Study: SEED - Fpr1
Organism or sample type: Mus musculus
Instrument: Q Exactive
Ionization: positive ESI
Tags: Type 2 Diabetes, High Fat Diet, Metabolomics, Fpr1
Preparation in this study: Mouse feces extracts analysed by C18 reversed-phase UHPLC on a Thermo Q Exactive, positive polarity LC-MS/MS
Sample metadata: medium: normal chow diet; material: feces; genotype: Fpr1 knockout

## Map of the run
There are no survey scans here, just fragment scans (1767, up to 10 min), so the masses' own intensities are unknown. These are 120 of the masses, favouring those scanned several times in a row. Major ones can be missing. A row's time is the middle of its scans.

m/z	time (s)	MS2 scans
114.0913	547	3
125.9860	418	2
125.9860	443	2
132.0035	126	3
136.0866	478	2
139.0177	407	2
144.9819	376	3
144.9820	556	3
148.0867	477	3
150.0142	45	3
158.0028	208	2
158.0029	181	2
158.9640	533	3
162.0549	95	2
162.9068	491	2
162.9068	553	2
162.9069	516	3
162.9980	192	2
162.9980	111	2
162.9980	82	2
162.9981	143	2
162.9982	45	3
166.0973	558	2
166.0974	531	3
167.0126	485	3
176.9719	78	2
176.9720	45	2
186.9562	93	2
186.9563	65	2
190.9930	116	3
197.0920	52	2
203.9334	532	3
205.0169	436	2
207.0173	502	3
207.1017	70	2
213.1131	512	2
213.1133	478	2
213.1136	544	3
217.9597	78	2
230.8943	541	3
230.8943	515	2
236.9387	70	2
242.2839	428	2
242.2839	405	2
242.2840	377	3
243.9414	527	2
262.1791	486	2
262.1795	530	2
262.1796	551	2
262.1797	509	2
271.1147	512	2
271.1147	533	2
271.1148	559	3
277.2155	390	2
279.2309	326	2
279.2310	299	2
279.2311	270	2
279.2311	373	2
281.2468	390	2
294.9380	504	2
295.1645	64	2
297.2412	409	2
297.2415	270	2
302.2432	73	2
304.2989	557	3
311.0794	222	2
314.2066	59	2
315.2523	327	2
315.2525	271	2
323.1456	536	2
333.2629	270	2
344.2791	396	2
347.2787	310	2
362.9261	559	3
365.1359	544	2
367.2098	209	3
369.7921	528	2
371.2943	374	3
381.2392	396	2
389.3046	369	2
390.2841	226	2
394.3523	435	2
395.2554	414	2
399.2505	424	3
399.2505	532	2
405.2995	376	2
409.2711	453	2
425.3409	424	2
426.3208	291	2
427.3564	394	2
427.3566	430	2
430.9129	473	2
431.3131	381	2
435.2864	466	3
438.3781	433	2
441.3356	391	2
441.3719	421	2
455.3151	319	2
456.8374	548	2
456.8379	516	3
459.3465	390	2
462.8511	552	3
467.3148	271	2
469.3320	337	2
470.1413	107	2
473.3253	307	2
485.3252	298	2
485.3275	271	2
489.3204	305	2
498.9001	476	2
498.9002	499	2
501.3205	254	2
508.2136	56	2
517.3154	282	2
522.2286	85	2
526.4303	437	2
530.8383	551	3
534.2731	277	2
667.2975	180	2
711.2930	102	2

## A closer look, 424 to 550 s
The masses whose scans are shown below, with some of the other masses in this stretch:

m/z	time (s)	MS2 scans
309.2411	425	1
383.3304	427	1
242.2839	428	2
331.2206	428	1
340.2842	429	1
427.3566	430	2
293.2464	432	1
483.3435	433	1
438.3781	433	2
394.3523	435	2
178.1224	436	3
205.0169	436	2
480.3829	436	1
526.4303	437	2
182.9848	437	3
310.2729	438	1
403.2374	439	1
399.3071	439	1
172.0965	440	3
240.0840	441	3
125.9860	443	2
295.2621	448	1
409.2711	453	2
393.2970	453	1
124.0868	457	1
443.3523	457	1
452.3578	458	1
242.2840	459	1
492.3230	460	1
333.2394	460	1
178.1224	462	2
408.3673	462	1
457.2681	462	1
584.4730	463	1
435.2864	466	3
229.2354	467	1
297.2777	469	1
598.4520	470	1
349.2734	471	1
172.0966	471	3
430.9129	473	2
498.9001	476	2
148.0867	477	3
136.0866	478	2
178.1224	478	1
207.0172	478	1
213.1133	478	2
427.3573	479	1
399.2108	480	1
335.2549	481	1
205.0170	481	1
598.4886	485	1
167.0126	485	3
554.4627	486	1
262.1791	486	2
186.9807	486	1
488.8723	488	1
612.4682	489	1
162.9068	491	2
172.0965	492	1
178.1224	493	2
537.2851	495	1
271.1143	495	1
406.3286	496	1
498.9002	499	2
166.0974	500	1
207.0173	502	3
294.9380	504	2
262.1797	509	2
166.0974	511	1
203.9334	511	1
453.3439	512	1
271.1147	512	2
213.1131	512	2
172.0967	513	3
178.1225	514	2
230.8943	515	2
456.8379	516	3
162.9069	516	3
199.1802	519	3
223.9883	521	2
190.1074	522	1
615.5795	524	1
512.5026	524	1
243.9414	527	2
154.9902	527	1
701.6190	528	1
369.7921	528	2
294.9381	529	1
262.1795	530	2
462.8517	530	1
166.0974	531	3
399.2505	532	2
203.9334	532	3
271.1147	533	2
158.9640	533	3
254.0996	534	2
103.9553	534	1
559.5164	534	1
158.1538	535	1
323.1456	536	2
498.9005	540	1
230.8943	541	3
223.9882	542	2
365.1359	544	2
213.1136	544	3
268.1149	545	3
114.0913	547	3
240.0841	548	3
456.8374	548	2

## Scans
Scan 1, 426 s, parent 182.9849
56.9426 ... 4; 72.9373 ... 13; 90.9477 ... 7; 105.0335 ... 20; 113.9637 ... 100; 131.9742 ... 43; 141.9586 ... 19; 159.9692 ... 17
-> Likely inorganic or metal-containing ion. (p = 0.80)

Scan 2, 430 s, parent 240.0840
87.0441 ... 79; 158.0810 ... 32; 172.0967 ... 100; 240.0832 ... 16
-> Tentative composition C9H15NNaO5+. This ion alone may not settle the call. (p = 0.87).
Peaks: 87.0441: C4H7O2+; 158.0810: C7H12NO3+ loss of C2H3NaO2; 172.0967: C8H14NO3+ loss of CHNaO2; 240.0832: precursor

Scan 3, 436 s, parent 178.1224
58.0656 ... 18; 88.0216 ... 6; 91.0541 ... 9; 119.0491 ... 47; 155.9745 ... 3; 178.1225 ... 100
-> Ion formula C11H16NO+; adduct and structure open. (p = 1.00). Likely class: Benzene and substituted derivatives.
Peaks: 58.0656: C3H8N+; 91.0541: C7H7+ loss of C4H9NO; 119.0491: C8H7O+ loss of C3H9N; 178.1225: precursor
Possible structures for C11H16NO [M]+ (probability): 0.34 (3-formylphenyl)methyl-trimethylazanium, C[N+](C)(C)Cc1cccc(C=O)c1; 0.27 (2-formylphenyl)methyl-trimethylazanium, C[N+](C)(C)Cc1ccccc1C=O; 0.16 trimethyl(phenacyl)azanium, C[N+](C)(C)CC(=O)c1ccccc1; 0.04 (4-formylphenyl)methyl-trimethylazanium, C[N+](C)(C)Cc1ccc(C=O)cc1; 0.19 something else

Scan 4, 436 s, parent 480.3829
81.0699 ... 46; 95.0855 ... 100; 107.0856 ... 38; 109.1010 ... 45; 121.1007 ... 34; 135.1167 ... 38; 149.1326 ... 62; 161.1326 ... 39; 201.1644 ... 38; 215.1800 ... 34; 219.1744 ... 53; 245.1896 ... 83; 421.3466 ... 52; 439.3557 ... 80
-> Tentative composition C32H50NO2+. (p = 0.50).
Peaks: 81.0699: C6H9+; 95.0855: C7H11+; 107.0856: C8H11+; 109.1010: C8H13+; 121.1007: C9H13+; 135.1167: C10H15+; 149.1326: C11H17+; 161.1326: C12H17+; 201.1644: C15H21+; 215.1800: C16H23+; 219.1744: C15H23O+; 245.1896: C17H25O+; 421.3466: C30H45O+ loss of C2H5NO; 439.3557: C30H47O2+ loss of C2H3N

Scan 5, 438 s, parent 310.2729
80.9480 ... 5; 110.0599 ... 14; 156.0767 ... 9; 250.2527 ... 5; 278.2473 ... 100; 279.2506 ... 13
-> Tentative composition C19H36NO2+. (p = 0.51).
Peaks: 110.0599: C6H8NO+; 250.2527: C17H32N+ loss of C2H4O2; 278.2473: C18H32NO+ loss of CH4O

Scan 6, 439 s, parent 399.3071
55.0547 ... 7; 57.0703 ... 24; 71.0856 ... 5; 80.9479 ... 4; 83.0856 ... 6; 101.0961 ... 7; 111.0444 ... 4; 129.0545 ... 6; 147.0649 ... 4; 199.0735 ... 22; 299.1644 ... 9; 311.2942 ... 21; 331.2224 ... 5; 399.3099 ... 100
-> Tentatively 2-[2-[2-(2-tridecoxyethoxy)ethoxy]ethoxy]ethanol, CCCCCCCCCCCCCOCCOCCOCCOCCO or a related isomer (C21H44O5, [M+Na]+). (p = 0.53). Likely class: Organooxygen compounds. This ion alone may not settle the call.
Peaks: 55.0547: C4H7+; 57.0703: C4H9+; 71.0856: C5H11+; 83.0856: C6H11+; 101.0961: C6H13O+; 111.0444: C6H7O2+; 129.0545: C6H9O3+; 147.0649: C6H11O4+; 311.2942: C20H39O2+; 399.3099: precursor

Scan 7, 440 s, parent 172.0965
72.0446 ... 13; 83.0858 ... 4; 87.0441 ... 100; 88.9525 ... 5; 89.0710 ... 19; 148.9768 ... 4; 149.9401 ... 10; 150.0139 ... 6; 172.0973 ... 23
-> Ion formula C8H14NO3+; adduct and structure open. (p = 0.91).
Peaks: 72.0446: C3H6NO+; 83.0858: C6H11+ loss of C2H3NO3; 87.0441: C4H7O2+ loss of C4H7NO; 172.0973: precursor

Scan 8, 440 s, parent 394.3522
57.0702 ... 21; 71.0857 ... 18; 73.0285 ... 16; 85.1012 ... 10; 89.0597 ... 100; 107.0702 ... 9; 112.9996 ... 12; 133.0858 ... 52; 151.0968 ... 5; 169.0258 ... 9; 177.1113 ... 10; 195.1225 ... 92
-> Comes out with scan 6, and the two masses fit one molecule, C21H44O5, as [M+Na]+ there and [M+NH4]+ here. That would make the ion C21H48NO5+.
Peaks: 57.0702: C4H9+; 71.0857: C5H11+; 73.0285: C3H5O2+; 85.1012: C6H13+; 107.0702: C4H11O3+; 151.0968: C6H15O4+; 195.1225: C8H19O5+

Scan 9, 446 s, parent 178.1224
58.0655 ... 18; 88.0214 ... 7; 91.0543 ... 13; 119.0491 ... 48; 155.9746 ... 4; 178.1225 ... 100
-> Ion formula C11H16NO+; adduct and structure open. (p = 1.00). Likely class: Benzene and substituted derivatives.
Peaks: 58.0655: C3H8N+; 91.0543: C7H7+ loss of C4H9NO; 119.0491: C8H7O+ loss of C3H9N; 178.1225: precursor
Possible structures for C11H16NO [M]+ (probability): 0.34 (3-formylphenyl)methyl-trimethylazanium, C[N+](C)(C)Cc1cccc(C=O)c1; 0.27 (2-formylphenyl)methyl-trimethylazanium, C[N+](C)(C)Cc1ccccc1C=O; 0.16 trimethyl(phenacyl)azanium, C[N+](C)(C)CC(=O)c1ccccc1; 0.04 (4-formylphenyl)methyl-trimethylazanium, C[N+](C)(C)Cc1ccc(C=O)cc1; 0.19 something else

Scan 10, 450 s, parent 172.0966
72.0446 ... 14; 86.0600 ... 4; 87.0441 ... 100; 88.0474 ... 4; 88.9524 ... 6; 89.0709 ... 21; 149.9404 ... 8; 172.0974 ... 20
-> Ion formula C8H14NO3+; adduct and structure open. (p = 0.91).
Peaks: 72.0446: C3H6NO+; 86.0600: C4H8NO+ loss of C4H6O2; 87.0441: C4H7O2+ loss of C4H7NO; 172.0974: precursor

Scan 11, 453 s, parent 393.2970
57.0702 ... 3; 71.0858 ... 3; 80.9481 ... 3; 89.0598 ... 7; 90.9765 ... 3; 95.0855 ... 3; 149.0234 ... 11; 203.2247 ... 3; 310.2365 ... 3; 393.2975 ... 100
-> Ion C22H42NaO4+, likely [M+Na]+ of C22H42O4; structure open.

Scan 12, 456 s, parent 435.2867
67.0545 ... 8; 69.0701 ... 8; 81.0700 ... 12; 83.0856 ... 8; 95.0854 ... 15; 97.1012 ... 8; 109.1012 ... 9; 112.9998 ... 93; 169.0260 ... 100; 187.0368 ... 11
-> Ion C22H44O6P+, likely [M+H]+ of C22H43O6P; structure open. (p = 0.98).
Peaks: 67.0545: C5H7+; 69.0701: C5H9+; 81.0700: C6H9+; 83.0856: C6H11+; 95.0854: C7H11+; 97.1012: C7H13+; 109.1012: C8H13+; 112.9998: CH6O4P+; 169.0260: C4H10O5P+; 187.0368: C4H12O6P+
Possible structures for C22H43O6P [M+H]+ (probability): 0.15 CCCCCCCCC=CCCCCCCC=COCC(O)COP(=O)(O)OC (in silico); 0.85 something else

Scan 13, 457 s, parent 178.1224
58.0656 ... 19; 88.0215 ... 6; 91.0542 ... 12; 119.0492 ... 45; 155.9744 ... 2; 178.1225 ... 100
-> Ion formula C11H16NO+; adduct and structure open. (p = 1.00). Likely class: Benzene and substituted derivatives.
Peaks: 58.0656: C3H8N+; 91.0542: C7H7+ loss of C4H9NO; 119.0492: C8H7O+ loss of C3H9N; 178.1225: precursor
Possible structures for C11H16NO [M]+ (probability): 0.34 (3-formylphenyl)methyl-trimethylazanium, C[N+](C)(C)Cc1cccc(C=O)c1; 0.27 (2-formylphenyl)methyl-trimethylazanium, C[N+](C)(C)Cc1ccccc1C=O; 0.16 trimethyl(phenacyl)azanium, C[N+](C)(C)CC(=O)c1ccccc1; 0.04 (4-formylphenyl)methyl-trimethylazanium, C[N+](C)(C)Cc1ccc(C=O)cc1; 0.19 something else

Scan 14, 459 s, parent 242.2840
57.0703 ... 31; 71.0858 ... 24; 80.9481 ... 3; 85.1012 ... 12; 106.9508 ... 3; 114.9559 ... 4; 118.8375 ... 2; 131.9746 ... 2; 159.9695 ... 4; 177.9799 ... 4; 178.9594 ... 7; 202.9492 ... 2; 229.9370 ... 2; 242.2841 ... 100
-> Ion formula C16H36N+; adduct and structure open. (p = 1.00). Likely class: Organonitrogen compounds.
Peaks: 57.0703: C4H9+; 71.0858: C5H11+; 85.1012: C6H13+; 242.2841: precursor

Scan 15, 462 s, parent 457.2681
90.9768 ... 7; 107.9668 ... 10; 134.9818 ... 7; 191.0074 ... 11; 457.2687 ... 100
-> Elutes with scan 12, and the two masses fit one molecule, C22H43O6P, as [M+H]+ there and [M+Na]+ here. The ion is then C22H43NaO6P+.
Peaks: 134.9818: CH5NaO4P+; 191.0074: C4H9NaO5P+; 457.2687: precursor
Possible structures for C22H43O6P [M+Na]+ (probability): 0.12 (4-octadecanoyloxy-3-oxobutyl)phosphonic acid, CCCCCCCCCCCCCCCCCC(=O)OCC(=O)CCP(=O)(O)O; 0.88 something else

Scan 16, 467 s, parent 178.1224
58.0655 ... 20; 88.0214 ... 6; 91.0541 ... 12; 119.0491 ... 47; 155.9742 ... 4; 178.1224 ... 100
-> Ion formula C11H16NO+; adduct and structure open. (p = 1.00). Likely class: Benzene and substituted derivatives.
Peaks: 58.0655: C3H8N+; 91.0541: C7H7+ loss of C4H9NO; 119.0491: C8H7O+ loss of C3H9N; 178.1224: precursor
Possible structures for C11H16NO [M]+ (probability): 0.34 (3-formylphenyl)methyl-trimethylazanium, C[N+](C)(C)Cc1cccc(C=O)c1; 0.27 (2-formylphenyl)methyl-trimethylazanium, C[N+](C)(C)Cc1ccccc1C=O; 0.16 trimethyl(phenacyl)azanium, C[N+](C)(C)CC(=O)c1ccccc1; 0.04 (4-formylphenyl)methyl-trimethylazanium, C[N+](C)(C)Cc1ccc(C=O)cc1; 0.19 something else

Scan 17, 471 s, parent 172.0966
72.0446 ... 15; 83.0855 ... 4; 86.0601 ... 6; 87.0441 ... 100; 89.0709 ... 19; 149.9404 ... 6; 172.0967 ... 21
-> Ion formula C8H14NO3+; adduct and structure open. (p = 0.91).
Peaks: 72.0446: C3H6NO+; 83.0855: C6H11+ loss of C2H3NO3; 86.0601: C4H8NO+ loss of C4H6O2; 87.0441: C4H7O2+ loss of C4H7NO; 172.0967: precursor

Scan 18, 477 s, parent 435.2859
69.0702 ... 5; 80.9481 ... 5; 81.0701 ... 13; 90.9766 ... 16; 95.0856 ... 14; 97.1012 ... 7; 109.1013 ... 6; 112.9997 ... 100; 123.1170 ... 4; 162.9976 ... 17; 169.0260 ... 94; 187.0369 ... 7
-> Ion C22H44O6P+, likely [M+H]+ of C22H43O6P; structure open. (p = 0.95).
Peaks: 69.0702: C5H9+; 81.0701: C6H9+; 95.0856: C7H11+; 97.1012: C7H13+; 109.1013: C8H13+; 112.9997: CH6O4P+; 123.1170: C9H15+; 169.0260: C4H10O5P+; 187.0369: C4H12O6P+
Possible structures for C22H43O6P [M+H]+ (probability): 0.15 CCCCCCCCC=CCCCCCCC=COCC(O)COP(=O)(O)OC (in silico); 0.85 something else

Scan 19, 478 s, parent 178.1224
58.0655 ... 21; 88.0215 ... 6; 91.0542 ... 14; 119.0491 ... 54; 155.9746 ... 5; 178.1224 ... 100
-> Ion formula C11H16NO+; adduct and structure open. (p = 1.00). Likely class: Benzene and substituted derivatives.
Peaks: 58.0655: C3H8N+; 91.0542: C7H7+ loss of C4H9NO; 119.0491: C8H7O+ loss of C3H9N; 178.1224: precursor
Possible structures for C11H16NO [M]+ (probability): 0.34 (3-formylphenyl)methyl-trimethylazanium, C[N+](C)(C)Cc1cccc(C=O)c1; 0.27 (2-formylphenyl)methyl-trimethylazanium, C[N+](C)(C)Cc1ccccc1C=O; 0.16 trimethyl(phenacyl)azanium, C[N+](C)(C)CC(=O)c1ccccc1; 0.04 (4-formylphenyl)methyl-trimethylazanium, C[N+](C)(C)Cc1ccc(C=O)cc1; 0.19 something else

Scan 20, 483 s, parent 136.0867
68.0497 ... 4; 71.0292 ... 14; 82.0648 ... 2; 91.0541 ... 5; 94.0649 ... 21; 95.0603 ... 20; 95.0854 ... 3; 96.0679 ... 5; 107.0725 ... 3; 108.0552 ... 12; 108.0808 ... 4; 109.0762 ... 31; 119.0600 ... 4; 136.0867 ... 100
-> Ion formula C7H10N3+; adduct and structure open. (p = 1.00).
Peaks: 68.0497: C4H6N+ loss of C3H4N2; 82.0648: C5H8N+ loss of C2H2N2; 94.0649: C6H8N+ loss of CH2N2; 95.0603: C5H7N2+ loss of C2H3N; 108.0552: C5H6N3+ loss of C2H4; 109.0762: C6H9N2+ loss of HCN; 119.0600: C7H7N2+ loss of NH3; 136.0867: precursor

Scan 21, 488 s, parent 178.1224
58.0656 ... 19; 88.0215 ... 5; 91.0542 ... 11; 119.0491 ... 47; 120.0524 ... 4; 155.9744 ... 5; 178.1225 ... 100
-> Ion formula C11H16NO+; adduct and structure open. (p = 1.00). Likely class: Benzene and substituted derivatives.
Peaks: 58.0656: C3H8N+; 91.0542: C7H7+ loss of C4H9NO; 119.0491: C8H7O+ loss of C3H9N; 178.1225: precursor
Possible structures for C11H16NO [M]+ (probability): 0.34 (3-formylphenyl)methyl-trimethylazanium, C[N+](C)(C)Cc1cccc(C=O)c1; 0.27 (2-formylphenyl)methyl-trimethylazanium, C[N+](C)(C)Cc1ccccc1C=O; 0.16 trimethyl(phenacyl)azanium, C[N+](C)(C)CC(=O)c1ccccc1; 0.04 (4-formylphenyl)methyl-trimethylazanium, C[N+](C)(C)Cc1ccc(C=O)cc1; 0.19 something else

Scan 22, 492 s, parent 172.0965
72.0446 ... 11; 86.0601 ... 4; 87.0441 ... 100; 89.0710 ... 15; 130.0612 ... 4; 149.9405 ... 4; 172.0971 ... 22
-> Ion formula C8H14NO3+; adduct and structure open. (p = 0.91).
Peaks: 72.0446: C3H6NO+; 86.0601: C4H8NO+ loss of C4H6O2; 87.0441: C4H7O2+ loss of C4H7NO; 172.0971: precursor

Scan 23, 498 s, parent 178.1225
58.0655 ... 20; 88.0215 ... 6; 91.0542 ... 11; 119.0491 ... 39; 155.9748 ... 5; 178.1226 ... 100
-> Ion formula C11H16NO+; adduct and structure open. (p = 1.00). Likely class: Benzene and substituted derivatives.
Peaks: 58.0655: C3H8N+; 91.0542: C7H7+ loss of C4H9NO; 119.0491: C8H7O+ loss of C3H9N; 178.1226: precursor
Possible structures for C11H16NO [M]+ (probability): 0.34 (3-formylphenyl)methyl-trimethylazanium, C[N+](C)(C)Cc1cccc(C=O)c1; 0.27 (2-formylphenyl)methyl-trimethylazanium, C[N+](C)(C)Cc1ccccc1C=O; 0.16 trimethyl(phenacyl)azanium, C[N+](C)(C)CC(=O)c1ccccc1; 0.04 (4-formylphenyl)methyl-trimethylazanium, C[N+](C)(C)Cc1ccc(C=O)cc1; 0.19 something else

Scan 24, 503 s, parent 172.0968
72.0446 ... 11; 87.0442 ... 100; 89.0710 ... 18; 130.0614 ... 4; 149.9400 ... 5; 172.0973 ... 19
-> Ion formula C8H14NO3+; adduct and structure open. (p = 0.91).
Peaks: 72.0446: C3H6NO+; 87.0442: C4H7O2+ loss of C4H7NO; 172.0973: precursor

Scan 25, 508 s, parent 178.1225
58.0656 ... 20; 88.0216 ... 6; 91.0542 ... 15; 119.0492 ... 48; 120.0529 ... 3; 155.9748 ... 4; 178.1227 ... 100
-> Ion formula C11H16NO+; adduct and structure open. (p = 1.00). Likely class: Benzene and substituted derivatives.
Peaks: 58.0656: C3H8N+; 91.0542: C7H7+ loss of C4H9NO; 119.0492: C8H7O+ loss of C3H9N; 178.1227: precursor
Possible structures for C11H16NO [M]+ (probability): 0.34 (3-formylphenyl)methyl-trimethylazanium, C[N+](C)(C)Cc1cccc(C=O)c1; 0.27 (2-formylphenyl)methyl-trimethylazanium, C[N+](C)(C)Cc1ccccc1C=O; 0.16 trimethyl(phenacyl)azanium, C[N+](C)(C)CC(=O)c1ccccc1; 0.04 (4-formylphenyl)methyl-trimethylazanium, C[N+](C)(C)Cc1ccc(C=O)cc1; 0.19 something else

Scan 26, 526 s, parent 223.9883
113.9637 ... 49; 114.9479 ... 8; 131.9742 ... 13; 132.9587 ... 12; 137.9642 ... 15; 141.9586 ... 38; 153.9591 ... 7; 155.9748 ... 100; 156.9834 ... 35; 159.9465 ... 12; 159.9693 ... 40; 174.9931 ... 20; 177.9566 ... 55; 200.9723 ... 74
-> Likely inorganic or metal-containing ion. (p = 0.80)

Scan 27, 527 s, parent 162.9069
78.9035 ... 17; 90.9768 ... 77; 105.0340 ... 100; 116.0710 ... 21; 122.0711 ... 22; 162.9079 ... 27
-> No annotation.

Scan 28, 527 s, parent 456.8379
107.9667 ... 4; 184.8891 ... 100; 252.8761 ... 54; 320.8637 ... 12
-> Likely inorganic or metal-containing ion. (p = 0.80)

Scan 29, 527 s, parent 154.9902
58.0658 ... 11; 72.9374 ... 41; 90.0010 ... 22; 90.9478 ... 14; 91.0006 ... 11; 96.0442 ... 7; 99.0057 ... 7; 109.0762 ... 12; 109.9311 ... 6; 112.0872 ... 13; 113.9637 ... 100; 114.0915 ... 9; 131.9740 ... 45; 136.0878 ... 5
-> Likely iron adduct ion: FeC4H7N2O+. (p = 0.93)

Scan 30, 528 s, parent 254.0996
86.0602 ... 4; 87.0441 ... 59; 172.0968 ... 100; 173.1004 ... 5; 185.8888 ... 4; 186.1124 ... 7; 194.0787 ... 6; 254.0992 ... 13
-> Tentatively 2-[acetyl(2-acetyloxyethyl)amino]ethyl acetate, CC(=O)OCCN(CCOC(C)=O)C(C)=O (C10H17NO5, [M+Na]+). (p = 0.65). Likely class: Carboxylic acids and derivatives.
Peaks: 86.0602: C4H8NO+; 87.0441: C4H7O2+; 172.0968: C8H14NO3+ loss of C2H3NaO2; 186.1124: C9H16NO3+ loss of CHNaO2; 194.0787: C8H13NNaO3+ loss of C2H4O2; 254.0992: precursor
Possible structures for C10H17NO5 [M+Na]+ (probability): 0.65 2-[acetyl(2-acetyloxyethyl)amino]ethyl acetate, CC(=O)OCCN(CCOC(C)=O)C(C)=O; 0.35 something else

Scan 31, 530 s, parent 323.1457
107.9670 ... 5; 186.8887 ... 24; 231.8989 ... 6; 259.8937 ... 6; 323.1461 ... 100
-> Tentative composition C15H24NaO6+. This ion alone may not settle the call.

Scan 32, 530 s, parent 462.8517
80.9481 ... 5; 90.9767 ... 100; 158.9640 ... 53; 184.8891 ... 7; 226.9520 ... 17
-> Likely salt cluster ion: C4H8O10Cl2Na6K+. (p = 0.87)

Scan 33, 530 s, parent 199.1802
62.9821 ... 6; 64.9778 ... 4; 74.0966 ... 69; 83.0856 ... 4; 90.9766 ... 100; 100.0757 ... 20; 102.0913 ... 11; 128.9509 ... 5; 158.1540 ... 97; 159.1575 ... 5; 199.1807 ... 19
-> Tentative composition C11H23N2O+. (p = 0.89).
Peaks: 74.0966: C4H12N+; 83.0856: C6H11+; 100.0757: C5H10NO+ loss of C6H13N; 102.0913: C5H12NO+ loss of C6H11N; 158.1540: C9H20NO+ loss of C2H3N; 199.1807: precursor

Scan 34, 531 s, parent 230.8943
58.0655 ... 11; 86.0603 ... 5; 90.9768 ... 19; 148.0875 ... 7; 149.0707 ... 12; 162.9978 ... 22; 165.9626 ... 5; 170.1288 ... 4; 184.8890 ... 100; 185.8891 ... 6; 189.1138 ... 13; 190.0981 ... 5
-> Precursor loses CH2O2 to 184.8890.

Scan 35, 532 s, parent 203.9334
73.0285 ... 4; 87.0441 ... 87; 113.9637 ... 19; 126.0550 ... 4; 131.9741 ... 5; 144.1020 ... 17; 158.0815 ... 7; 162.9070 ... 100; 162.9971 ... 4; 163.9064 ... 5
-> Unassigned.

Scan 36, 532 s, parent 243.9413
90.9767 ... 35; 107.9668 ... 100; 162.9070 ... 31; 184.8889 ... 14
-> Likely inorganic or metal-containing ion. (p = 0.80)

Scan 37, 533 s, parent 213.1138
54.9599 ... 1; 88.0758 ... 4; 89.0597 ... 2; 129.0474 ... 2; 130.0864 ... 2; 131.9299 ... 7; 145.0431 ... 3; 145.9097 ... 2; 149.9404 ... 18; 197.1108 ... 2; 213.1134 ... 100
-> Tentative composition C12H13N4+. A better scan would help confirm this.

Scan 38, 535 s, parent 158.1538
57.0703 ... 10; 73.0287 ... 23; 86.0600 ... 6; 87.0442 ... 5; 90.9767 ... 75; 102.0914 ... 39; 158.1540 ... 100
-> Tentative composition C9H20NO+.

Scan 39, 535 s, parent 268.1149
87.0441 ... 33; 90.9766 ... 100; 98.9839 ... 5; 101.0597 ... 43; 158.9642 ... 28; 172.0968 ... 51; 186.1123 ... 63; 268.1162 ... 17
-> By mass alone: 101.0597 C5H9O2+, 87.0441 C4H7O2+.

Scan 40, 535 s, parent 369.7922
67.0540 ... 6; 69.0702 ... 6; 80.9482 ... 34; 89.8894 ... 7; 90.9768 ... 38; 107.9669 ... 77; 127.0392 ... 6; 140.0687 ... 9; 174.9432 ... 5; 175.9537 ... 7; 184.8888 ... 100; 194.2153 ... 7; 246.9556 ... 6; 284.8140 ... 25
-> Likely inorganic or metal-containing ion. (p = 0.80)

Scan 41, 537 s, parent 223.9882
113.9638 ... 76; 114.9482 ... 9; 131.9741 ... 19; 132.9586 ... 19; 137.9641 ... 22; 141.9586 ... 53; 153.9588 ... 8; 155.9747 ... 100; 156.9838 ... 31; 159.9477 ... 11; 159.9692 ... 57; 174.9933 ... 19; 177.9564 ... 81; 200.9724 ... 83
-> Likely inorganic or metal-containing ion. (p = 0.80)

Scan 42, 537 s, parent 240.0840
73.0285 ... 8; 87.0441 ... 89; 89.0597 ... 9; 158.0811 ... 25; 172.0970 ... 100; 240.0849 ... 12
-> Tentative composition C9H15NNaO5+. This ion alone may not settle the call. (p = 0.88).
Peaks: 73.0285: C3H5O2+; 87.0441: C4H7O2+; 89.0597: C4H9O2+; 158.0811: C7H12NO3+ loss of C2H3NaO2; 172.0970: C8H14NO3+ loss of CHNaO2; 240.0849: precursor

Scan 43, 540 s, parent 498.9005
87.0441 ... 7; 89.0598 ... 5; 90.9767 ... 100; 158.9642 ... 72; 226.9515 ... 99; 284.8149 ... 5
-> Likely salt cluster ion. (p = 0.96)

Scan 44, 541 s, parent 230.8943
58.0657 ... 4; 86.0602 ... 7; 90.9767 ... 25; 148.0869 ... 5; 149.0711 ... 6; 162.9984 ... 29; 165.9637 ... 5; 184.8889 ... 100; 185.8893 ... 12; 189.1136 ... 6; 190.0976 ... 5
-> Precursor loses CH2O2 to 184.8889.

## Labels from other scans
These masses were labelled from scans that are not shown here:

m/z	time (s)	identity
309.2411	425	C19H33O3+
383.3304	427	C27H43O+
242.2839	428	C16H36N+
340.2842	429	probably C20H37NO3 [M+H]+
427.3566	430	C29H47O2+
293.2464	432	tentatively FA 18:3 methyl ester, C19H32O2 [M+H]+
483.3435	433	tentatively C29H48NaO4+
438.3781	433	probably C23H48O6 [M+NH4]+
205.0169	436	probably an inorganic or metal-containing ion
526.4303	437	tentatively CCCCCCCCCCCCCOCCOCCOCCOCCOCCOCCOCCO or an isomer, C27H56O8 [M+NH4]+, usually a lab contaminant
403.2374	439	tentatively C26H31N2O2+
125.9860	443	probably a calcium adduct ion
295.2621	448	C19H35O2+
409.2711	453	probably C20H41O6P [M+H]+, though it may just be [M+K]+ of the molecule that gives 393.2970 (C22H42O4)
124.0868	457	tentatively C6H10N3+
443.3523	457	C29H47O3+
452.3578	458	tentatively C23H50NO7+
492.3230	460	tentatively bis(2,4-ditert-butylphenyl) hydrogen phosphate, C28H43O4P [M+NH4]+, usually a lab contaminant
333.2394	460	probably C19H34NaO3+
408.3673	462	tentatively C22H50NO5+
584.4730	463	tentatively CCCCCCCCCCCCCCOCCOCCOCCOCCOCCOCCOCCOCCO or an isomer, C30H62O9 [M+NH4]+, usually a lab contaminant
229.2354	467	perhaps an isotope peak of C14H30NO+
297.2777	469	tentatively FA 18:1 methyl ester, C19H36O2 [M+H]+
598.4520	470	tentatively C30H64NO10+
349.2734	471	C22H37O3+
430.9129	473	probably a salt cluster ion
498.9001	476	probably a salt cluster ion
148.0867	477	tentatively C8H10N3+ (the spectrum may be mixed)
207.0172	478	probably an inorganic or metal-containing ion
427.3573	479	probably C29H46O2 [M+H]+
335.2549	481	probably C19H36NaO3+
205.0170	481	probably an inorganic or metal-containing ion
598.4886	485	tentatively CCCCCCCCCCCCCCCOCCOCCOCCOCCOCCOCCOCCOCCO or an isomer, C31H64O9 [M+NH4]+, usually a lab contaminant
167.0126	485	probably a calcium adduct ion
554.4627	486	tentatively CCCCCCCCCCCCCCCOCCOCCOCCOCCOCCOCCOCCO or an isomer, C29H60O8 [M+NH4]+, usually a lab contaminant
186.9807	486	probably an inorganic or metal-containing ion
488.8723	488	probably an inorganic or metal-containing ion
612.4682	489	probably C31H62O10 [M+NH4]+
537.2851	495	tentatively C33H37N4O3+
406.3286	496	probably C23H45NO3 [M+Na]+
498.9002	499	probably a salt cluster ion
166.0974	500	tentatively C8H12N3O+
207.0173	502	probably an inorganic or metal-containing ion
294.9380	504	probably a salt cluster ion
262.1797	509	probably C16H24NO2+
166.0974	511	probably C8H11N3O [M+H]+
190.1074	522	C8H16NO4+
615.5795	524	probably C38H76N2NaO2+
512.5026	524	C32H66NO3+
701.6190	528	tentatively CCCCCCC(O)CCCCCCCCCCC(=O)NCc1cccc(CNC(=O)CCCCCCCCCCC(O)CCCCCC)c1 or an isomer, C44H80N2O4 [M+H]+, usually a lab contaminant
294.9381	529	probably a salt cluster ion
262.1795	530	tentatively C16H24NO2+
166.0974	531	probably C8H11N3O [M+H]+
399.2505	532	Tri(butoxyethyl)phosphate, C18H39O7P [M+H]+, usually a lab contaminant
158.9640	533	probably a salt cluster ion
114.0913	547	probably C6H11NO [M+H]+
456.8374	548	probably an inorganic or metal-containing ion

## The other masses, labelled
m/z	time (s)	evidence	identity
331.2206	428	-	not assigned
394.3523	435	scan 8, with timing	probably [M+NH4]+ of the molecule that gives 399.3071 (C21H44O5), usually a lab contaminant
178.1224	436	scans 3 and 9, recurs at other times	C11H16NO+ (perhaps background, or a peak's tail)
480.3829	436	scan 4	tentatively C32H50NO2+
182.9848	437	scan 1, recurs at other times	probably an inorganic or metal-containing ion (perhaps background, or a peak's tail)
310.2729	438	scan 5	tentatively C19H36NO2+
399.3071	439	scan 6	tentatively 2-[2-[2-(2-tridecoxyethoxy)ethoxy]ethoxy]ethanol or an isomer, C21H44O5 [M+Na]+, usually a lab contaminant
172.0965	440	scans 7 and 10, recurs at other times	C8H14NO3+ (perhaps background, or a peak's tail)
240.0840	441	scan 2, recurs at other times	tentatively C9H15NNaO5+ (perhaps background, or a peak's tail)
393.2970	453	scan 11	probably C22H42O4 [M+Na]+
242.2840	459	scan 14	C16H36N+
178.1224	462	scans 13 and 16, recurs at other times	C11H16NO+ (perhaps background, or a peak's tail)
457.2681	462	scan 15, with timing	probably [M+Na]+ of the molecule that gives 435.2864 (C22H43O6P)
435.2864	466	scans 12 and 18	probably C22H43O6P [M+H]+
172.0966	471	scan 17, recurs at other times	C8H14NO3+ (perhaps background, or a peak's tail)
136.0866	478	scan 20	C7H10N3+
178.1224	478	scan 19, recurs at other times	C11H16NO+ (perhaps background, or a peak's tail)
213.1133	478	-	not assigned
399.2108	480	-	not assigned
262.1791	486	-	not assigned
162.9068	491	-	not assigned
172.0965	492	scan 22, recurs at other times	C8H14NO3+ (perhaps background, or a peak's tail)
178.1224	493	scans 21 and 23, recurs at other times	C11H16NO+ (perhaps background, or a peak's tail)
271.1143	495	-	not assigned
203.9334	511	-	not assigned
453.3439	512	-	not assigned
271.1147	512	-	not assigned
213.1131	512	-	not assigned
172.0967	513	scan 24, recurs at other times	C8H14NO3+ (perhaps background, or a peak's tail)
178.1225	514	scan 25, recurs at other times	C11H16NO+ (perhaps background, or a peak's tail)
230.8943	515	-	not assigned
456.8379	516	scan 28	probably an inorganic or metal-containing ion
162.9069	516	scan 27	not assigned
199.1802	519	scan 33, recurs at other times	tentatively C11H23N2O+ (perhaps background, or a peak's tail)
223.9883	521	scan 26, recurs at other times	probably an inorganic or metal-containing ion (perhaps background, or a peak's tail)
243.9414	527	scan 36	probably an inorganic or metal-containing ion
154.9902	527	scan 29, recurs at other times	probably an iron adduct ion (perhaps background, or a peak's tail)
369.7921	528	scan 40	probably an inorganic or metal-containing ion
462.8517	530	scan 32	probably a salt cluster ion
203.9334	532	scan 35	not assigned
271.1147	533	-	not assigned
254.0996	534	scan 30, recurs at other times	tentatively 2-[acetyl(2-acetyloxyethyl)amino]ethyl acetate, C10H17NO5 [M+Na]+, usually a lab contaminant (perhaps background, or a peak's tail)
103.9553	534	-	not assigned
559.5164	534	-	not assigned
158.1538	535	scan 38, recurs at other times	tentatively C9H20NO+ (perhaps background, or a peak's tail)
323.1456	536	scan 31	tentatively C15H24NaO6+
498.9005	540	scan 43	probably a salt cluster ion
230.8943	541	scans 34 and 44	not assigned
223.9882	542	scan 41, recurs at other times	probably an inorganic or metal-containing ion (perhaps background, or a peak's tail)
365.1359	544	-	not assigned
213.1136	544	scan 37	tentatively C12H13N4+
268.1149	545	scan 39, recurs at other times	not assigned (perhaps background, or a peak's tail)
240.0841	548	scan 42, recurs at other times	tentatively C9H15NNaO5+ (perhaps background, or a peak's tail)

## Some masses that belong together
- At 439 s, 2 masses probably come from one molecule, tentatively 2-[2-[2-(2-tridecoxyethoxy)ethoxy]ethoxy]ethanol or an isomer (C21H44O5), usually a lab contaminant: 399.3071 [M+Na]+ and 394.3523 [M+NH4]+.
- At 466 s, 2 masses probably come from one molecule, C22H43O6P: 435.2864 [M+H]+ and 457.2681 [M+Na]+.